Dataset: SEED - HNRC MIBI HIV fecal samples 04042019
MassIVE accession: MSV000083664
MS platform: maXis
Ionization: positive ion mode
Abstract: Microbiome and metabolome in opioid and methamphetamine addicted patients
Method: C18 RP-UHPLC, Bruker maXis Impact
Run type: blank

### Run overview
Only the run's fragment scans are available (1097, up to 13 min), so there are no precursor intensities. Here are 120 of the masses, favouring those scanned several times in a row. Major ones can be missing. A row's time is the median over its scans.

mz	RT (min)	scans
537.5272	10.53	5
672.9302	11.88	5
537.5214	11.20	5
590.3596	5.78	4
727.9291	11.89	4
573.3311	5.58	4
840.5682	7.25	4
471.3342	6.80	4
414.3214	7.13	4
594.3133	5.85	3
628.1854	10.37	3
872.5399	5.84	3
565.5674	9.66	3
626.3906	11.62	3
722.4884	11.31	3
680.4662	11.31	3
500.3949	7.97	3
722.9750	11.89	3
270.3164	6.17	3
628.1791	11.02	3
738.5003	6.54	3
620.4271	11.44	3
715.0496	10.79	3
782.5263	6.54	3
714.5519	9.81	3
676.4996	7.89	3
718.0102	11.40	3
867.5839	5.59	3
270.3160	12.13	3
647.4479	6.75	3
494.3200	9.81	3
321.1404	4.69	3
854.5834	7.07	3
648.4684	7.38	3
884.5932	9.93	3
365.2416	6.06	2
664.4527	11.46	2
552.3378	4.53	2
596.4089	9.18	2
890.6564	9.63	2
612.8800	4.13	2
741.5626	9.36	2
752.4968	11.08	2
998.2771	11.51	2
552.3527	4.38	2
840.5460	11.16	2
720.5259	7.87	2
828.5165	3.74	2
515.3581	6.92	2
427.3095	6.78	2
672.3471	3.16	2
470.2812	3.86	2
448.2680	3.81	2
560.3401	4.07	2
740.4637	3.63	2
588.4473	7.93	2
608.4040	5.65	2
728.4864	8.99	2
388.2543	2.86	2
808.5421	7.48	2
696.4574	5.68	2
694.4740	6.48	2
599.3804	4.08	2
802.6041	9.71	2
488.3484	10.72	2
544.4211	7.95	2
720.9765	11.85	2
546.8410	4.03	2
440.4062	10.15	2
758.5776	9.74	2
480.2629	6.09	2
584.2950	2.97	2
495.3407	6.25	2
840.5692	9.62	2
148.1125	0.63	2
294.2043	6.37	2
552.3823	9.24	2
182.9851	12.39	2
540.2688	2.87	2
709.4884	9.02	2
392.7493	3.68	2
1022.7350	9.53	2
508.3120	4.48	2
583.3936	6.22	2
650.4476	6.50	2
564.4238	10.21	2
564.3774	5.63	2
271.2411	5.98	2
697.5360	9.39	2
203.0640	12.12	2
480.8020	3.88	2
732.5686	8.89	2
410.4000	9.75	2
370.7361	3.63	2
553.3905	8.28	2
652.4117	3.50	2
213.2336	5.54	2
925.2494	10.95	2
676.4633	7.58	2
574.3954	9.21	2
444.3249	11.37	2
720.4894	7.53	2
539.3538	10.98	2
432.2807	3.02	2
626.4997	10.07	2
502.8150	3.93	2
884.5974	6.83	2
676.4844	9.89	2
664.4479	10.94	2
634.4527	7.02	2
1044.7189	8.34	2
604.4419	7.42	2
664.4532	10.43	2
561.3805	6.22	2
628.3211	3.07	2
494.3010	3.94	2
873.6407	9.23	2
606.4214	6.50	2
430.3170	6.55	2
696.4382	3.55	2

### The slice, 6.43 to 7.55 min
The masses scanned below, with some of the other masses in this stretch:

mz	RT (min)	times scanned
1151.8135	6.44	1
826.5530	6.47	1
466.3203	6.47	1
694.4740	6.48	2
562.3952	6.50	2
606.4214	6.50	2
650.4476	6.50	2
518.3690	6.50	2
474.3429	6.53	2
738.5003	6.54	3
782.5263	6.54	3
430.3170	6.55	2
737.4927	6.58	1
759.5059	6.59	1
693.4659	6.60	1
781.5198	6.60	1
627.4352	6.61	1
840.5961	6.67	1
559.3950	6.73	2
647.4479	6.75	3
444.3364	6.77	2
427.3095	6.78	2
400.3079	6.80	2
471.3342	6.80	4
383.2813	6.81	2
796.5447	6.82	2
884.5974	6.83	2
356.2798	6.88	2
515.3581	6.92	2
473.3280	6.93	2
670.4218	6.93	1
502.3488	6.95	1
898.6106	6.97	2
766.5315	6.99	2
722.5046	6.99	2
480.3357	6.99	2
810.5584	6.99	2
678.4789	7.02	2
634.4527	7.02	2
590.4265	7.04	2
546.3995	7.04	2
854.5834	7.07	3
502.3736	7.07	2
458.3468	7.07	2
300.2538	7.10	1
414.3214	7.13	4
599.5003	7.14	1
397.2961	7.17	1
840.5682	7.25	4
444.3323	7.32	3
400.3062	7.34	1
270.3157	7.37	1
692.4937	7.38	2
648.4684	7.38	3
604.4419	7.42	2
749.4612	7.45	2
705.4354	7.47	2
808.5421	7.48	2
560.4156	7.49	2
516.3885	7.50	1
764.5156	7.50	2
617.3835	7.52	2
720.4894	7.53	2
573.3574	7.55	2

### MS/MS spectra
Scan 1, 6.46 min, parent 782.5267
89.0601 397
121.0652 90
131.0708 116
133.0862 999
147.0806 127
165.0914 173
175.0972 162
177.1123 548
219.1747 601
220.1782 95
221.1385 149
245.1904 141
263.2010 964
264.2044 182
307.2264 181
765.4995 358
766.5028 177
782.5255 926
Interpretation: Precursor loses NH3 to 765.4995. By mass alone: 121.0652 C8H9O+, 89.0601 C4H9O2+. No confident formula. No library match.

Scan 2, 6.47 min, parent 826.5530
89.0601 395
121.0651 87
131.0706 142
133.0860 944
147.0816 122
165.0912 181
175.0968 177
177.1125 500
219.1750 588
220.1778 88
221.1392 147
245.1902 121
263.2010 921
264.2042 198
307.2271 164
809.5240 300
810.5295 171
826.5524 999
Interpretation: C41H80NO15+; most likely C41H76O15 as [M+NH4]+. No structure assigned. Confidence 0.90.
Peaks: 89.0601: C4H9O2+; 121.0651: C8H9O+; 219.1750: C15H23O+; 245.1902: C17H25O+; 263.2010: C17H27O2+; 307.2271: C19H31O3+; 809.5240: C41H77O15+; 826.5524: C41H80NO15+ precursor

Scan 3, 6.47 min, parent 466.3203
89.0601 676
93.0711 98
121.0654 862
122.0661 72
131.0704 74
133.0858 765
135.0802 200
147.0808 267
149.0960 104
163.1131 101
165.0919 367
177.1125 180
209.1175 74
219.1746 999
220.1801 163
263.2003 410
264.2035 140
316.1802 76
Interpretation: By mass alone: 121.0654 C8H9O+, 89.0601 C4H9O2+. No confident formula. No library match.

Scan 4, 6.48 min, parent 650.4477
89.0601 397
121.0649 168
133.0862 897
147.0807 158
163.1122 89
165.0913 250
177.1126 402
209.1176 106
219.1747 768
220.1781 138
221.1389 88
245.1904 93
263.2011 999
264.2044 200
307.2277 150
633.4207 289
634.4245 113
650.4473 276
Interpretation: Tentatively CCCCCCCCOc1ccc(COCCOCCOCCOCCOCCOCCOCCOCCOCCO)cc1 or a related isomer (C33H60O11, [M+NH4]+). Confidence 0.51. Class: Benzene and substituted derivatives.
Peaks: 89.0601: C4H9O2+; 121.0649: C8H9O+; 163.1122: C11H15O+; 209.1176: C12H17O3+; 219.1747: C15H23O+; 245.1904: C17H25O+; 263.2011: C17H27O2+; 307.2277: C19H31O3+; 633.4207: C33H61O11+; 650.4473: C33H64NO11+ precursor

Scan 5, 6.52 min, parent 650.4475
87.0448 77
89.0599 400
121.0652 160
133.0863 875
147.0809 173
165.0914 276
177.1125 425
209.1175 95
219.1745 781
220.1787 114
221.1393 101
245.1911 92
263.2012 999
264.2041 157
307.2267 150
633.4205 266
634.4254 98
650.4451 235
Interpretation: Tentatively CCCCCCCCOc1ccc(COCCOCCOCCOCCOCCOCCOCCOCCOCCO)cc1 or a related isomer (C33H60O11, [M+NH4]+). Confidence 0.51.
Peaks: 87.0448: C4H7O2+; 89.0599: C4H9O2+; 121.0652: C8H9O+; 209.1175: C12H17O3+; 219.1745: C15H23O+; 245.1911: C17H25O+; 263.2012: C17H27O2+; 307.2267: C19H31O3+; 633.4205: C33H61O11+; 650.4451: C33H64NO11+ precursor

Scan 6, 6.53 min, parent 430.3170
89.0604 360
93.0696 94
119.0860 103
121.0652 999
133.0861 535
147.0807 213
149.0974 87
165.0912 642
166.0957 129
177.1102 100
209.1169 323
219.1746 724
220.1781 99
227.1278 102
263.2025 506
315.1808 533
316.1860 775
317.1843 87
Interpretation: C23H44NO6+; most likely C23H40O6 as [M+NH4]+. No structure assigned. Confidence 0.97.
Peaks: 93.0696: C7H9+; 119.0860: C9H11+; 121.0652: C8H9O+; 149.0974: C10H13O+; 209.1169: C12H17O3+; 219.1746: C15H23O+; 227.1278: C12H19O4+; 315.1808: C16H27O6+

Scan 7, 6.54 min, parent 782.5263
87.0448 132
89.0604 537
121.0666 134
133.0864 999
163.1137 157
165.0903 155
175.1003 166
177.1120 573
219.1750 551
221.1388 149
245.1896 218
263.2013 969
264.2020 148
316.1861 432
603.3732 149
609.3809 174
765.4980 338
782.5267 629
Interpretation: Precursor loses NH3 to 765.4980. By mass alone: 89.0604 C4H9O2+, 87.0448 C4H7O2+. No confident formula. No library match.

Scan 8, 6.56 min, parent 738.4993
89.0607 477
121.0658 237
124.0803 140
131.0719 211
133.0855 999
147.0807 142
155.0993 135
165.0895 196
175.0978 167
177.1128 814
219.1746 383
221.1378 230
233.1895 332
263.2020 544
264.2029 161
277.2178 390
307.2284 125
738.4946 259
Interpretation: C37H72NO13+; most likely C37H68O13 as [M+NH4]+. No structure assigned. Confidence 0.95.
Peaks: 89.0607: C4H9O2+; 121.0658: C8H9O+; 219.1746: C15H23O+; 233.1895: C16H25O+; 263.2020: C17H27O2+; 277.2178: C18H29O2+; 307.2284: C19H31O3+; 738.4946: C37H72NO13+ precursor

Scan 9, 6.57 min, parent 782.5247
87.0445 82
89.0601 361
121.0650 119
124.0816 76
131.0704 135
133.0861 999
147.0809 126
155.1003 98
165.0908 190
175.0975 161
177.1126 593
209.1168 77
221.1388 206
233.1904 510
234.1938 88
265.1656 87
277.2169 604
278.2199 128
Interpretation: By mass alone: 89.0601 C4H9O2+, 87.0445 C4H7O2+. No confident formula. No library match.

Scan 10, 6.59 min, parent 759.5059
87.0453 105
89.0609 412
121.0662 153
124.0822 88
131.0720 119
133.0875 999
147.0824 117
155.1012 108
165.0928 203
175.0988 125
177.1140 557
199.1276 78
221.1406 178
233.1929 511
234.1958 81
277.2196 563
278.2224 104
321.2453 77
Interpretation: No confident formula. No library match.

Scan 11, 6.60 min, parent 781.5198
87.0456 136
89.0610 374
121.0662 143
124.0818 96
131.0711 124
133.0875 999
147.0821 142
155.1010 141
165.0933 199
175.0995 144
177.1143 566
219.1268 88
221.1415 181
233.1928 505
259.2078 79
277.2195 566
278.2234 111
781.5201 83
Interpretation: Ion formula probably C40H75O14+. What was isolated is the M+2 isotope of that ion.

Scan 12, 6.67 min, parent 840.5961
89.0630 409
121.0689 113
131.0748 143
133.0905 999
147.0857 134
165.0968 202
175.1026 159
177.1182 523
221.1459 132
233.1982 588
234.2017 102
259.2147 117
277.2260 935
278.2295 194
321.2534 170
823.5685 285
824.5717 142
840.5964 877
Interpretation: Ion formula probably C50H82NO9+. Another ion of the same compound would help confirm this.

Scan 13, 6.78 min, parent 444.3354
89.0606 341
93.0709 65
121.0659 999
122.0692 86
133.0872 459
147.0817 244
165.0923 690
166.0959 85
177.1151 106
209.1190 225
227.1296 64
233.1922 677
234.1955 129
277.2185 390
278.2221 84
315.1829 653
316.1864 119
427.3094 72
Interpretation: Likely CC(C)(C)CC(C)(C)c1ccc(OCCOCCOCCOCCOCCO)cc1 (C24H42O6, [M+NH4]+). This scan alone may not settle the call. Confidence 0.70.
Peaks: 93.0709: C7H9+; 121.0659: C8H9O+; 227.1296: C12H19O4+
Chance of each structure for C24H42O6 [M+NH4]+: CC(C)(C)CC(C)(C)c1ccc(OCCOCCOCCOCCOCCO)cc1, p=0.70; not listed, p=0.30

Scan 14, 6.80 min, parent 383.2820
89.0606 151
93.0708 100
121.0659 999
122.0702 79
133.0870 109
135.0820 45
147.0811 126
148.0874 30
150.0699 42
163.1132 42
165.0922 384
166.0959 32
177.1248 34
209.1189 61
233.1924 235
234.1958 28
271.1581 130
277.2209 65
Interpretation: [M+H]+ of C22H38O5; best candidate, uncertain: Triton X-45(n=4), CC(C)(C)CC(C)(C)c1ccc(OCCOCCOCCOCCO)cc1. Confidence 0.69.
Peaks: 93.0708: C7H9+; 121.0659: C8H9O+; 209.1189: C12H17O3+
Chance of each structure for C22H38O5 [M+H]+: Triton X-45(n=4), CC(C)(C)CC(C)(C)c1ccc(OCCOCCOCCOCCO)cc1, p=0.69; not listed, p=0.31

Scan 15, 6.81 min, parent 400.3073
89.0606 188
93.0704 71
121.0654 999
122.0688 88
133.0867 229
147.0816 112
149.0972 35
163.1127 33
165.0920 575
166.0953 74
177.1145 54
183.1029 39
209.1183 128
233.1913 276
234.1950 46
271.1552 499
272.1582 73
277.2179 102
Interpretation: Comes out with scan 14, and together they fit one molecule, C22H38O5, as [M+H]+ there and [M+NH4]+ here. That would make the ion C22H42NO5+.
Peaks: 93.0704: C7H9+; 121.0654: C8H9O+; 209.1183: C12H17O3+; 271.1552: C14H23O5+
Chance of each structure for C22H38O5 [M+NH4]+: Triton X-45(n=4), CC(C)(C)CC(C)(C)c1ccc(OCCOCCOCCOCCO)cc1, p=0.32; not listed, p=0.68

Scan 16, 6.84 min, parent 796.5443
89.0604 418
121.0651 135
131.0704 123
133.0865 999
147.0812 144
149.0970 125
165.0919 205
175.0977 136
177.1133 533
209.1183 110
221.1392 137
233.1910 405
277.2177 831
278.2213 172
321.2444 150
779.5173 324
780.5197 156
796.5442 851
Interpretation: Tentatively Triton X-100.13, CC(C)(C)CC(C)(C)c1ccc(OCCOCCOCCOCCOCCOCCOCCOCCOCCOCCOCCOCCOCCO)cc1 or a related isomer (C40H74O14, [M+NH4]+). Confidence 0.52.
Peaks: 89.0604: C4H9O2+; 121.0651: C8H9O+; 149.0970: C10H13O+; 209.1183: C12H17O3+; 233.1910: C16H25O+; 277.2177: C18H29O2+; 321.2444: C20H33O3+; 779.5173: C40H75O14+; 796.5442: C40H78NO14+ precursor
Chance of each structure for C40H74O14 [M+NH4]+: Triton X-100.13, CC(C)(C)CC(C)(C)c1ccc(OCCOCCOCCOCCOCCOCCOCCOCCOCCOCCOCCOCCOCCO)cc1, p=0.33; CCCCCCCCc1ccc(OCCOCCOCCOCCOCCOCCOCCOCCOCCOCCOCCOCCOCCO)cc1, p=0.11; not listed, p=0.56

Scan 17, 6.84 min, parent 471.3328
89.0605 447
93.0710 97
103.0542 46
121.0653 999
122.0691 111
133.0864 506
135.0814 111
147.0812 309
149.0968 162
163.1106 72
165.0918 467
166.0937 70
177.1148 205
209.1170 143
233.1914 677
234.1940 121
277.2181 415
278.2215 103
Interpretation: [M+H]+ of C26H46O7; best candidate, uncertain: CC(C)(C)CC(C)(C)c1ccc(OCCOCCOCCOCCOCCOCCO)cc1. Confidence 0.64.
Peaks: 93.0710: C7H9+; 103.0542: C8H7+; 121.0653: C8H9O+; 135.0814: C9H11O+; 149.0968: C10H13O+; 209.1170: C12H17O3+; 233.1914: C16H25O+; 277.2181: C18H29O2+
Chance of each structure for C26H46O7 [M+H]+: CC(C)(C)CC(C)(C)c1ccc(OCCOCCOCCOCCOCCOCCO)cc1, p=0.64; not listed, p=0.36

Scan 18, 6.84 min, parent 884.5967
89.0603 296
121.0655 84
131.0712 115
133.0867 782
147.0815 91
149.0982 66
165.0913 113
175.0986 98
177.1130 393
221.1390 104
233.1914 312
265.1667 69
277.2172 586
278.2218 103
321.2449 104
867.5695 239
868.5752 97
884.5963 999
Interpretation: Ion formula probably C44H86NO16+. Confidence 0.72.
Peaks: 89.0603: C4H9O2+; 121.0655: C8H9O+; 233.1914: C16H25O+; 277.2172: C18H29O2+; 321.2449: C20H33O3+; 867.5695: C44H83O16+; 884.5963: C44H86NO16+ precursor
Chance of each structure for C44H82O16 [M+NH4]+: CC(C)(C)CC(C)(C)c1ccc(OCCOCCOCCOCCOCCOCCOCCOCCOCCOCCOCCOCCOCCOCCOCCO)cc1, p=0.42; CCCCCCCCc1ccc(OCCOCCOCCOCCOCCOCCOCCOCCOCCOCCOCCOCCOCCOCCOCCO)cc1, p=0.12; not listed, p=0.46

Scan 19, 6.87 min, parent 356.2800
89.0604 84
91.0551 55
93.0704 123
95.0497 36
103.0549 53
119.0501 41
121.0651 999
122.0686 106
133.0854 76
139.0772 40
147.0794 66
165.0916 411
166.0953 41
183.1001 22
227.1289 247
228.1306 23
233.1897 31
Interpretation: [M+NH4]+ of C20H34O4; best candidate, uncertain: CC(C)(C)CC(C)(C)c1ccc(OCCOCCOCCO)cc1. Confidence 0.69.
Peaks: 91.0551: C7H7+; 93.0704: C7H9+; 103.0549: C8H7+; 119.0501: C8H7O+; 121.0651: C8H9O+; 227.1289: C12H19O4+
Chance of each structure for C20H34O4 [M+NH4]+: CC(C)(C)CC(C)(C)c1ccc(OCCOCCOCCO)cc1, p=0.69; not listed, p=0.31

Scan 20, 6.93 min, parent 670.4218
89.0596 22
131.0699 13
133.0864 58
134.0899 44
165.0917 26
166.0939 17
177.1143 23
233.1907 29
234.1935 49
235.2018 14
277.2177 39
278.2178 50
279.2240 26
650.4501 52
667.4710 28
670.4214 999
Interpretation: By mass alone: 89.0596 C4H9O2+. No confident formula. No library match.

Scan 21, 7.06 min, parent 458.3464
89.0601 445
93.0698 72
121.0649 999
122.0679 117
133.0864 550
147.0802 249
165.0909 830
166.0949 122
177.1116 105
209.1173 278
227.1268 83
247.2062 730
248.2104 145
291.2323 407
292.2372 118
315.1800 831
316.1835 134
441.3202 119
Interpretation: C25H48NO6+; most likely C25H44O6 as [M+NH4]+. No structure assigned. Confidence 0.97.
Peaks: 93.0698: C7H9+; 121.0649: C8H9O+; 209.1173: C12H17O3+; 247.2062: C17H27O+; 315.1800: C16H27O6+; 441.3202: C25H45O6+
Chance of each structure for C25H44O6 [M+NH4]+: CCCCCCC(C)(C)c1ccc(OCCOCCOCCOCCOCCO)cc1, p=0.43; CCCCCCCCCc1ccc(OCCOCCOCCOCCOCCO)cc1, p=0.11; CCCCCC(C)(CC)c1ccc(OCCOCCOCCOCCOCCO)cc1, p=0.04; CCC(C)CCC(CC)c1ccc(OCCOCCOCCOCCOCCO)cc1, p=0.04; not listed, p=0.38

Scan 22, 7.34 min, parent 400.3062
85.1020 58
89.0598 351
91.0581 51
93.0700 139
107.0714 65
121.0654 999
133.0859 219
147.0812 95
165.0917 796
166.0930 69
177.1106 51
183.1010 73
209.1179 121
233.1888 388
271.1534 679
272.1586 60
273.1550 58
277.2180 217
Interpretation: C22H42NO5+; most likely C22H38O5 as [M+NH4]+. No structure assigned. Confidence 0.97.
Peaks: 85.1020: C6H13+; 93.0700: C7H9+; 107.0714: C4H11O3+; 121.0654: C8H9O+; 183.1010: C10H15O3+; 209.1179: C12H17O3+; 271.1534: C14H23O5+
Chance of each structure for C22H38O5 [M+NH4]+: Triton X-45(n=4), CC(C)(C)CC(C)(C)c1ccc(OCCOCCOCCOCCO)cc1, p=0.24; not listed, p=0.76

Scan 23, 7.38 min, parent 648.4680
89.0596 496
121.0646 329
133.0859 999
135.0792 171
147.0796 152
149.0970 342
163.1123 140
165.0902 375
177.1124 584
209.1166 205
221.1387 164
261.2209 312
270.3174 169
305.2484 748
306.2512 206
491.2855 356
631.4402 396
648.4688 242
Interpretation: C34H66NO10+; most likely C34H62O10 as [M+NH4]+. No structure assigned. Confidence 0.98.
Peaks: 121.0646: C8H9O+; 149.0970: C10H13O+; 163.1123: C11H15O+; 209.1166: C12H17O3+; 261.2209: C18H29O+; 270.3174: C18H40N+; 305.2484: C20H33O2+; 491.2855: C24H43O10+; 631.4402: C34H63O10+; 648.4688: C34H66NO10+ precursor

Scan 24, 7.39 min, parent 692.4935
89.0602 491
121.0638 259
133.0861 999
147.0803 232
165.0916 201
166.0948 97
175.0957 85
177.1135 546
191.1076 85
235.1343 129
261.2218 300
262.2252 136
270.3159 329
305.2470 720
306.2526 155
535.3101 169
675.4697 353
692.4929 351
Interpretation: Composition C36H70NO11+; not identified further. Confidence 0.99.
Peaks: 89.0602: C4H9O2+; 191.1076: C12H15O2+; 235.1343: C14H19O3+; 261.2218: C18H29O+; 270.3159: C18H40N+; 305.2470: C20H33O2+; 535.3101: C26H47O11+; 675.4697: C36H67O11+; 692.4929: C36H70NO11+ precursor

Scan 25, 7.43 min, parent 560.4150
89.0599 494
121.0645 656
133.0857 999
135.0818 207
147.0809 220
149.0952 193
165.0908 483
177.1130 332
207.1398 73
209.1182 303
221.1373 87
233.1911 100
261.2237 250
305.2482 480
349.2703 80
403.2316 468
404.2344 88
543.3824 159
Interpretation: C30H58NO8+; most likely C30H54O8 as [M+NH4]+. No structure assigned. Confidence 0.96.
Peaks: 121.0645: C8H9O+; 209.1182: C12H17O3+; 233.1911: C16H25O+; 305.2482: C20H33O2+; 403.2316: C20H35O8+

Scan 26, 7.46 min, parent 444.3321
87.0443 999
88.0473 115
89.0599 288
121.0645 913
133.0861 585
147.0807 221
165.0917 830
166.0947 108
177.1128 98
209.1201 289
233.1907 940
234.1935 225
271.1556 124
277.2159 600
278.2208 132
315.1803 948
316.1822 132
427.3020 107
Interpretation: Composition C24H46NO6+; not identified further. Confidence 1.00.
Peaks: 87.0443: C4H7O2+; 121.0645: C8H9O+; 209.1201: C15H15N+•; 233.1907: C16H25O+; 271.1556: C14H23O5+; 315.1803: C16H27O6+

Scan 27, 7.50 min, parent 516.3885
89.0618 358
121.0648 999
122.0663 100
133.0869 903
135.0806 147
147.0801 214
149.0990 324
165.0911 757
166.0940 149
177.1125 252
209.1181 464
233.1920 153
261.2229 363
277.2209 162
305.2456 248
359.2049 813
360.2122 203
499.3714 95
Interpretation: C28H54NO7+; most likely C28H50O7 as [M+NH4]+. No structure assigned. Confidence 0.95.
Peaks: 121.0648: C8H9O+; 135.0806: C9H11O+; 209.1181: C12H17O3+; 261.2229: C18H29O+
Chance of each structure for C28H50O7 [M+NH4]+: CCCCCCCCCCc1ccc(OCCOCCOCCOCCOCCOCCO)cc1, p=0.41; CCCCCCCC(C)(C)c1ccc(OCCOCCOCCOCCOCCOCCO)cc1 (in silico), p=0.05; not listed, p=0.54

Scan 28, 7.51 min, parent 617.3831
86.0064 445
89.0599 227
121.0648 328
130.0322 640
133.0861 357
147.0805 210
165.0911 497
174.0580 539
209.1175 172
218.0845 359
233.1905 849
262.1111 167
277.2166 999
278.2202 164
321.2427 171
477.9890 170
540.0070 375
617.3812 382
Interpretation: By mass alone: 89.0599 C4H9O2+. No confident formula. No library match.

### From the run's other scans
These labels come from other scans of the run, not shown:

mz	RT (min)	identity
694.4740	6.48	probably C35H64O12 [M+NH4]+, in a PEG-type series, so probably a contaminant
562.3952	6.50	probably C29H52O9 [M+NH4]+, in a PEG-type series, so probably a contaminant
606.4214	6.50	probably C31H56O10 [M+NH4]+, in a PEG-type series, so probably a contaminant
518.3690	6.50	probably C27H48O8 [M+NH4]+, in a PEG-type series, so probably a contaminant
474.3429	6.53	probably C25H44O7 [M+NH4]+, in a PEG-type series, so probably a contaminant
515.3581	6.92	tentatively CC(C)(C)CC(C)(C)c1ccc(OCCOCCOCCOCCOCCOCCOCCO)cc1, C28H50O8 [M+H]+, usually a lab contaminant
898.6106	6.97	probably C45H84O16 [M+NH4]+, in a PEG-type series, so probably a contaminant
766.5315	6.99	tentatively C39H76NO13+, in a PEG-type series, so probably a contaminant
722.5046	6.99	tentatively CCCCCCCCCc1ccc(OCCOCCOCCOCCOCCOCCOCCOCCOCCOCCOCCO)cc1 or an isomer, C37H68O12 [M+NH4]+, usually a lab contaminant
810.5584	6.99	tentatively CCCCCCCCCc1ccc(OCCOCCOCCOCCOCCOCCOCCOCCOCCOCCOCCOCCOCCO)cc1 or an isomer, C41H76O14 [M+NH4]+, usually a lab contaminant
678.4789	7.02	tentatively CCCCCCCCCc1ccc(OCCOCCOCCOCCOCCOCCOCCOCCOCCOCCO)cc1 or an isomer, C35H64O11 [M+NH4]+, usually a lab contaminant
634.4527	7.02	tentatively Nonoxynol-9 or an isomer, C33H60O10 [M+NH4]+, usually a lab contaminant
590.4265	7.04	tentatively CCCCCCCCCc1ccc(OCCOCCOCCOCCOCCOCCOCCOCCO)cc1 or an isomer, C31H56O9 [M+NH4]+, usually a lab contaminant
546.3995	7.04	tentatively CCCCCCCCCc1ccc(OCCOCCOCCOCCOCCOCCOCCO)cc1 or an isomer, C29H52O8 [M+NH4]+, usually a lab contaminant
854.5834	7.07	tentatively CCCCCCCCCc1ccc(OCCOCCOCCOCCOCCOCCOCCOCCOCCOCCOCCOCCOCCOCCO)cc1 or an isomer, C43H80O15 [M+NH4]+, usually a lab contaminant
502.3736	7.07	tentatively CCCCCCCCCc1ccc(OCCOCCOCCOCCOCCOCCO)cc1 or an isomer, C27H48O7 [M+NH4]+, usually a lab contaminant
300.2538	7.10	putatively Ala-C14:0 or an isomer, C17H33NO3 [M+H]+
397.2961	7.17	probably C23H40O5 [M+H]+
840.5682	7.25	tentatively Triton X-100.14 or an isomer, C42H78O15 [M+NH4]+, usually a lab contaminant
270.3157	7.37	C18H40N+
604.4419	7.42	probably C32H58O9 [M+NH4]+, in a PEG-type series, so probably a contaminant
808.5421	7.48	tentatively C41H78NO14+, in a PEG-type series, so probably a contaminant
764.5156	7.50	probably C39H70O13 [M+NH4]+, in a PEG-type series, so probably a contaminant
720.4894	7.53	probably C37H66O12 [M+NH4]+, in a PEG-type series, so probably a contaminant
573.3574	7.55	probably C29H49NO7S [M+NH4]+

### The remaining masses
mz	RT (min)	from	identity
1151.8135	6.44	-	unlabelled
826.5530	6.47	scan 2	probably C41H76O15 [M+NH4]+, in a PEG-type series, so probably a contaminant
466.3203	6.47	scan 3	unlabelled
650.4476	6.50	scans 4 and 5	tentatively CCCCCCCCOc1ccc(COCCOCCOCCOCCOCCOCCOCCOCCOCCO)cc1 or an isomer, C33H60O11 [M+NH4]+, usually a lab contaminant
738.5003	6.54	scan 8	probably C37H68O13 [M+NH4]+, in a PEG-type series, so probably a contaminant
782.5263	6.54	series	likely a PEG-type polymer or detergent, in a series with steps of C2H4O
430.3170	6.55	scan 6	probably C23H40O6 [M+NH4]+, in a PEG-type series, so probably a contaminant
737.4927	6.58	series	likely a PEG-type polymer or detergent, in a series with steps of C2H4O
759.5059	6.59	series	likely a PEG-type polymer or detergent, in a series with steps of C2H4O
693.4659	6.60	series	likely a PEG-type polymer or detergent, in a series with steps of C2H4O
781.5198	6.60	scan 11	perhaps an isotope peak of C40H75O14+, in a PEG-type series, so probably a contaminant
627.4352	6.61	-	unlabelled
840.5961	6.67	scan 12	tentatively C50H82NO9+
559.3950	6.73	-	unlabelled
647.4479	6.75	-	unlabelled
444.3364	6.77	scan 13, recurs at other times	likely CC(C)(C)CC(C)(C)c1ccc(OCCOCCOCCOCCOCCO)cc1, C24H42O6 [M+NH4]+, usually a lab contaminant (perhaps background, or a peak's tail)
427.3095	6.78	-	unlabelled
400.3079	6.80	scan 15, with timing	probably [M+NH4]+ of the molecule that gives 383.2813 (tentatively Triton X-45(n=4)), usually a lab contaminant
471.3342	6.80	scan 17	tentatively CC(C)(C)CC(C)(C)c1ccc(OCCOCCOCCOCCOCCOCCO)cc1, C26H46O7 [M+H]+, usually a lab contaminant
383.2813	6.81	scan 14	tentatively Triton X-45(n=4), C22H38O5 [M+H]+, usually a lab contaminant
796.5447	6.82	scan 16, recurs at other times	tentatively Triton X-100.13 or an isomer, C40H74O14 [M+NH4]+, usually a lab contaminant (perhaps background, or a peak's tail)
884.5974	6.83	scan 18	tentatively C44H86NO16+
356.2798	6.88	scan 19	tentatively CC(C)(C)CC(C)(C)c1ccc(OCCOCCOCCO)cc1, C20H34O4 [M+NH4]+, usually a lab contaminant
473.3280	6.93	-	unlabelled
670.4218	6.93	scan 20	unlabelled
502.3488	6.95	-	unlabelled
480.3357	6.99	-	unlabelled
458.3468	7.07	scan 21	probably C25H44O6 [M+NH4]+, in a PEG-type series, so probably a contaminant
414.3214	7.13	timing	probably [M+NH4]+ of the molecule that gives 397.2961 (C23H40O5)
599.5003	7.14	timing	probably [2M+H]+ of the molecule that gives 300.2538 (putatively Ala-C14:0 or an isomer)
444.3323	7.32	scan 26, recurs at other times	C24H46NO6+ (perhaps background, or a peak's tail)
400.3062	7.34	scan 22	probably C22H38O5 [M+NH4]+
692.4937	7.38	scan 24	C36H70NO11+, in a PEG-type series, so probably a contaminant
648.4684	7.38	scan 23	probably C34H62O10 [M+NH4]+, in a PEG-type series, so probably a contaminant
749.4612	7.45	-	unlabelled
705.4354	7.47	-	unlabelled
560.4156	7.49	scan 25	probably C30H54O8 [M+NH4]+, in a PEG-type series, so probably a contaminant
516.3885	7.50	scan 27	probably C28H50O7 [M+NH4]+, in a PEG-type series, so probably a contaminant
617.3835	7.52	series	likely a PEG-type polymer or detergent, in a series with steps of C2H4O

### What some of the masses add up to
- At 6.81 min, 2 masses probably come from one molecule, tentatively Triton X-45(n=4) (C22H38O5), usually a lab contaminant: 383.2813 [M+H]+ and 400.3079 [M+NH4]+.
- At 7.10 min, 2 masses probably come from one molecule, putatively Ala-C14:0 or an isomer (C17H33NO3): 300.2538 [M+H]+ and 599.5003 [2M+H]+.
- At 7.17 min, 2 masses probably come from one molecule, C23H40O5: 397.2961 [M+H]+ and 414.3214 [M+NH4]+.